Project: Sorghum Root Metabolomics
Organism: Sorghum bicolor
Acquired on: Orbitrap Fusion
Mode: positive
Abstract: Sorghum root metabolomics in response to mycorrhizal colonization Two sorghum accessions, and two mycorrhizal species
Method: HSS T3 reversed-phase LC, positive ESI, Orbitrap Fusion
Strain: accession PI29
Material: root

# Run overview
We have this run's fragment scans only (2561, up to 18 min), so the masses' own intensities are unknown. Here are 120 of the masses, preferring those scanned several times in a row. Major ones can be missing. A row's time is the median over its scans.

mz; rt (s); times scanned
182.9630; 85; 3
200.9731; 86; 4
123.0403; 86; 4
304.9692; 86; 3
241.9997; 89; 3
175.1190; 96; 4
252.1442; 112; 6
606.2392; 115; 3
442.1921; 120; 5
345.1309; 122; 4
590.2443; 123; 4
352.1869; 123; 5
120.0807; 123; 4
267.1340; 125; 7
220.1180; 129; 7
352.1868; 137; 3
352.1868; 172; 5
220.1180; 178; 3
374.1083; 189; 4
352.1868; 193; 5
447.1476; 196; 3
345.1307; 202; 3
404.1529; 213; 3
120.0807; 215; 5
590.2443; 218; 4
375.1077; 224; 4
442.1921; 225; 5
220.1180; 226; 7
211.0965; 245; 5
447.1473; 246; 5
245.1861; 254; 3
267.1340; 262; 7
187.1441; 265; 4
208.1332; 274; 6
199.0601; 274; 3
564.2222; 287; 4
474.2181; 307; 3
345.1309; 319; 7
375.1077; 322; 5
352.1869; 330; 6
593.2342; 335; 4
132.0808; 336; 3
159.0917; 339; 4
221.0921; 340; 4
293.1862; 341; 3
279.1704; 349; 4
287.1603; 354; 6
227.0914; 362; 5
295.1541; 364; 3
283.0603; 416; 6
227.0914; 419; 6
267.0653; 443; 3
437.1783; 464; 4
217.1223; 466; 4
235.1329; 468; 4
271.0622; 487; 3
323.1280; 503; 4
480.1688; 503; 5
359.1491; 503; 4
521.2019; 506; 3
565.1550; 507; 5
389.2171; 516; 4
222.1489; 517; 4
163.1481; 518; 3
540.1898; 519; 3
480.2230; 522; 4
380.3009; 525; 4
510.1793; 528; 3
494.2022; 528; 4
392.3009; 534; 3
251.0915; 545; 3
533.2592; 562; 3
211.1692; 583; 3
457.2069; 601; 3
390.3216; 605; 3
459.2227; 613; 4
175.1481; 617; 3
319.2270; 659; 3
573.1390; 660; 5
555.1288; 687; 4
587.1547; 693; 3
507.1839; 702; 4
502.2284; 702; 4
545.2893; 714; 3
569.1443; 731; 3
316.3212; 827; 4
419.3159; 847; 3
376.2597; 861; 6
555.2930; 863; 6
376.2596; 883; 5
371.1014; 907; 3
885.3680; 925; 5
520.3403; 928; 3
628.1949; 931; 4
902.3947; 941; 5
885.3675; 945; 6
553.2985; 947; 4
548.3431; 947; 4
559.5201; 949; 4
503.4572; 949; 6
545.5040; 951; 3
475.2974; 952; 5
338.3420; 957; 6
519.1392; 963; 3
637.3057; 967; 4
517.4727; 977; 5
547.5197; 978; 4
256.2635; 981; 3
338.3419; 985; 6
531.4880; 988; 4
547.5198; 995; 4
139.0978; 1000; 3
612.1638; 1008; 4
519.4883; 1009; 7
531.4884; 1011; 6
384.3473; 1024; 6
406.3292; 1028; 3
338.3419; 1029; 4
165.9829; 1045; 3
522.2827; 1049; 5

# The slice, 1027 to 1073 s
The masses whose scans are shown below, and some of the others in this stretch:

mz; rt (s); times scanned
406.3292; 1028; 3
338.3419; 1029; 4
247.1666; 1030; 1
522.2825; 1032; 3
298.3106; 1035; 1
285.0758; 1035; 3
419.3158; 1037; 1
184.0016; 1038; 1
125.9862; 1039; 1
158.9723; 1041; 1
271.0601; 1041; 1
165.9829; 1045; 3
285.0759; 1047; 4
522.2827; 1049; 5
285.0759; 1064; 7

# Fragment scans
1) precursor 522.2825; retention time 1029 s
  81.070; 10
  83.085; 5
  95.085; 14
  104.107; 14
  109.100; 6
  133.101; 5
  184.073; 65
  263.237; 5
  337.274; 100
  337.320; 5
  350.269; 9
The ion is C24H45NO9P+.

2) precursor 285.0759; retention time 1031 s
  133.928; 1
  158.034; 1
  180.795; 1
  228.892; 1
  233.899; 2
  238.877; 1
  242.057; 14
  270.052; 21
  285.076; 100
[M+H]+ of C16H12O5; a weak lead is Acacetin, COc1ccc(-c2cc(=O)c3c(O)cc(O)cc3o2)cc1 or something close to it. Estimated probability 0.54.
Annotated peaks:
- 285.076: C16H13O5+ (precursor)
- 270.052: C15H10O5+•
- 242.057: C14H10O4+•
Chance of each structure for C16H12O5 [M+H]+:
- Acacetin, COc1ccc(-c2cc(=O)c3c(O)cc(O)cc3o2)cc1 (0.21)
- Genkwanin, COc1cc(O)c2c(=O)cc(-c3ccc(O)cc3)oc2c1 (0.08)
- other (0.71)

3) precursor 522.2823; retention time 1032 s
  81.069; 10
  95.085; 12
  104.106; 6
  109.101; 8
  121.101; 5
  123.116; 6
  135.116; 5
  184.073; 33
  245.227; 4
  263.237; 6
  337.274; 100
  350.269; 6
Likely formula C24H44NO9P ([M+H]+, ion C24H45NO9P+). Estimated probability 0.97. Class: Glycerophospholipids.
Annotated peaks:
- 263.237: C18H31O+
- 184.073: C5H15NO4P+
- 135.116: C10H15+
- 123.116: C9H15+
- 121.101: C9H13+
- 109.101: C8H13+
- 104.106: C5H14NO+
- 95.085: C7H11+
- 81.069: C6H9+

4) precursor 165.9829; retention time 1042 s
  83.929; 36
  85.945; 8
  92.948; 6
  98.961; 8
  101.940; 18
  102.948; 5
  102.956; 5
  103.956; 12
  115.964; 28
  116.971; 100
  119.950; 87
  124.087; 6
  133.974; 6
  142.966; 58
Reads as inorganic or metal-containing ion. Estimated probability 0.80.

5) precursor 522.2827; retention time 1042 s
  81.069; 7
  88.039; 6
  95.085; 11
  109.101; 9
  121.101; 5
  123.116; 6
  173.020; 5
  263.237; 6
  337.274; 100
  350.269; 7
Likely formula C24H44NO9P ([M+H]+, ion C24H45NO9P+). Estimated probability 1.00. Class: Glycerophospholipids.
Annotated peaks:
- 350.269: C21H36NO3+ (C3H9O6P lost)
- 173.020: C3H10O6P+
- 123.116: C9H15+
- 121.101: C9H13+
- 109.101: C8H13+
- 95.085: C7H11+
- 88.039: C3H6NO2+
- 81.069: C6H9+

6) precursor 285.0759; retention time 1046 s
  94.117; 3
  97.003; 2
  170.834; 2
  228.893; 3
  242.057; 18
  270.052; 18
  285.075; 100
[M+H]+ of C16H12O5; a weak lead is Acacetin, COc1ccc(-c2cc(=O)c3c(O)cc(O)cc3o2)cc1 or something close to it. Estimated probability 0.53.
Annotated peaks:
- 285.075: C16H13O5+ (precursor)
- 270.052: C15H10O5+•
- 242.057: C14H10O4+•
Chance of each structure for C16H12O5 [M+H]+:
- Acacetin, COc1ccc(-c2cc(=O)c3c(O)cc(O)cc3o2)cc1 (0.21)
- Genkwanin, COc1cc(O)c2c(=O)cc(-c3ccc(O)cc3)oc2c1 (0.08)
- other (0.71)

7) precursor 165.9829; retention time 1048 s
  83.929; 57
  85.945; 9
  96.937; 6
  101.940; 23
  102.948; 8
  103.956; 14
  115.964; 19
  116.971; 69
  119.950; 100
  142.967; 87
Reads as inorganic or metal-containing ion. Estimated probability 0.80.

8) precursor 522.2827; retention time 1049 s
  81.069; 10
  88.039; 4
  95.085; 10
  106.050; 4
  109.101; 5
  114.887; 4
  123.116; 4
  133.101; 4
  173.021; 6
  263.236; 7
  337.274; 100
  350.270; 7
The ion is C24H45NO9P+.

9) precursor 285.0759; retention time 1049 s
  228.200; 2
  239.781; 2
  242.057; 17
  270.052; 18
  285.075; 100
[M+H]+ of C16H12O5; a weak lead is Genkwanin, COc1cc(O)c2c(=O)cc(-c3ccc(O)cc3)oc2c1 or something close to it. Estimated probability 0.52.
Annotated peaks:
- 285.075: C16H13O5+ (precursor)
- 270.052: C15H10O5+•
- 242.057: C14H10O4+•
Chance of each structure:
- Genkwanin, COc1cc(O)c2c(=O)cc(-c3ccc(O)cc3)oc2c1 as [M+H]+ (0.36)
- 2-(3-hydroxy-4-methoxyphenyl)chromenylium-5,7-diol, COc1ccc(-c2ccc3c(O)cc(O)cc3[o+]2)cc1O as [M]+ (0.08)
- Acacetin, COc1ccc(-c2cc(=O)c3c(O)cc(O)cc3o2)cc1 as [M+H]+ (0.08)
- Obtusifolin, COc1c(O)c(C)cc2c1C(=O)c1c(O)cccc1C2=O as [M+H]+ (0.07)
- other (0.41)

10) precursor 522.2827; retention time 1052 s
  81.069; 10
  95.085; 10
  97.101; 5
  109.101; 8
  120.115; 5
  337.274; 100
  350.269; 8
Likely formula C24H44NO9P ([M+H]+, ion C24H45NO9P+). Estimated probability 0.97. Class: Glycerophospholipids.
Annotated peaks:
- 109.101: C8H13+
- 97.101: C7H13+
- 95.085: C7H11+
- 81.069: C6H9+

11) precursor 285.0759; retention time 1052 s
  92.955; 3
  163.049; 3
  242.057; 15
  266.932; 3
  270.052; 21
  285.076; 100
Likely formula C16H12O5 ([M+H]+, ion C16H13O5+). Estimated probability 0.87.
Annotated peaks:
- 285.076: C16H13O5+ (precursor)
- 270.052: C15H10O5+•
- 242.057: C14H10O4+•
Chance of each structure for C16H13O5 [M]+:
- 2-(3-hydroxy-4-methoxyphenyl)chromenylium-5,7-diol, COc1ccc(-c2ccc3c(O)cc(O)cc3[o+]2)cc1O (0.14)
- other (0.86)

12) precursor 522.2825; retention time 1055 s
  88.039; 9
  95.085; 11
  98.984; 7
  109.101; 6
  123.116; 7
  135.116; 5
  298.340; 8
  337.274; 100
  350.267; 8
The ion is C24H45NO9P+.

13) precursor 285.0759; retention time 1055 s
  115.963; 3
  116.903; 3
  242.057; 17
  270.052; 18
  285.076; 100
Likely formula C16H12O5 ([M+H]+, ion C16H13O5+). Estimated probability 0.88.
Annotated peaks:
- 285.076: C16H13O5+ (precursor)
- 270.052: C15H10O5+•
- 242.057: C14H10O4+•
Chance of each structure:
- 2-(3-hydroxy-4-methoxyphenyl)chromenylium-5,7-diol, COc1ccc(-c2ccc3c(O)cc(O)cc3[o+]2)cc1O as [M]+ (0.14)
- Obtusifolin, COc1c(O)c(C)cc2c1C(=O)c1c(O)cccc1C2=O as [M+H]+ (0.08)
- Genkwanin, COc1cc(O)c2c(=O)cc(-c3ccc(O)cc3)oc2c1 as [M+H]+ (0.07)
- other (0.71)

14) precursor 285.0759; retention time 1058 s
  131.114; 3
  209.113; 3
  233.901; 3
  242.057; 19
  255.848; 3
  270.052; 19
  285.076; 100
The ion is C16H13O5+.

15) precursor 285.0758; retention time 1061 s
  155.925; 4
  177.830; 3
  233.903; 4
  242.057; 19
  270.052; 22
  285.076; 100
[M+H]+ of C16H12O5; a weak lead is Genkwanin, COc1cc(O)c2c(=O)cc(-c3ccc(O)cc3)oc2c1 or something close to it. Estimated probability 0.52.
Annotated peaks:
- 285.076: C16H13O5+ (precursor)
- 270.052: C15H10O5+•
- 242.057: C14H10O4+•
Chance of each structure:
- Genkwanin, COc1cc(O)c2c(=O)cc(-c3ccc(O)cc3)oc2c1 as [M+H]+ (0.30)
- 2-(3-hydroxy-4-methoxyphenyl)chromenylium-5,7-diol, COc1ccc(-c2ccc3c(O)cc(O)cc3[o+]2)cc1O as [M]+ (0.07)
- Acacetin, COc1ccc(-c2cc(=O)c3c(O)cc(O)cc3o2)cc1 as [M+H]+ (0.06)
- other (0.57)

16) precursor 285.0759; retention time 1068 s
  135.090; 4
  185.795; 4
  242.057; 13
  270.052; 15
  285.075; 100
Likely formula C16H12O5 ([M+H]+, ion C16H13O5+). Estimated probability 0.83.
Annotated peaks:
- 285.075: C16H13O5+ (precursor)
- 270.052: C15H10O5+•
- 242.057: C14H10O4+•
Chance of each structure:
- Genkwanin, COc1cc(O)c2c(=O)cc(-c3ccc(O)cc3)oc2c1 as [M+H]+ (0.30)
- 2-(3-hydroxy-4-methoxyphenyl)chromenylium-5,7-diol, COc1ccc(-c2ccc3c(O)cc(O)cc3[o+]2)cc1O as [M]+ (0.06)
- other (0.64)

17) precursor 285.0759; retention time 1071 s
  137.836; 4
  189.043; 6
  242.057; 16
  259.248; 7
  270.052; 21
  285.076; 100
Likely formula C16H12O5 ([M+H]+, ion C16H13O5+). Estimated probability 0.78.
Annotated peaks:
- 285.076: C16H13O5+ (precursor)
- 270.052: C15H10O5+•
- 242.057: C14H10O4+•
Chance of each structure:
- 2-(3-hydroxy-4-methoxyphenyl)chromenylium-5,7-diol, COc1ccc(-c2ccc3c(O)cc(O)cc3[o+]2)cc1O as [M]+ (0.14)
- Genkwanin, COc1cc(O)c2c(=O)cc(-c3ccc(O)cc3)oc2c1 as [M+H]+ (0.08)
- Acacetin, COc1ccc(-c2cc(=O)c3c(O)cc(O)cc3o2)cc1 as [M+H]+ (0.03)
- other (0.75)

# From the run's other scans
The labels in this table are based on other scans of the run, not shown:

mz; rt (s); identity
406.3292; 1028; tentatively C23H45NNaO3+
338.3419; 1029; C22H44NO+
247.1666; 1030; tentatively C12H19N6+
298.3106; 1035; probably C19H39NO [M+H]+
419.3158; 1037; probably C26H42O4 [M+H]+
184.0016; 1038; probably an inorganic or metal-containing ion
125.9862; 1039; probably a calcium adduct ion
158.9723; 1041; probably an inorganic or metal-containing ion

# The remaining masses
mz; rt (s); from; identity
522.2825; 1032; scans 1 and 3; probably C24H44NO9P [M+H]+
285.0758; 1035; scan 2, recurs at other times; tentatively Acacetin or an isomer, C16H12O5 [M+H]+ (perhaps background, or a peak's tail)
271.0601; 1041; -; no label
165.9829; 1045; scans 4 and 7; probably an inorganic or metal-containing ion
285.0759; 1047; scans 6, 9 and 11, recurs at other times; tentatively Acacetin or an isomer, C16H12O5 [M+H]+ (perhaps background, or a peak's tail)
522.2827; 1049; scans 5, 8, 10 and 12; probably C24H44NO9P [M+H]+
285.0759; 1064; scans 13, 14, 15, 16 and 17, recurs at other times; tentatively Genkwanin or an isomer, C16H12O5 [M+H]+ (perhaps background, or a peak's tail)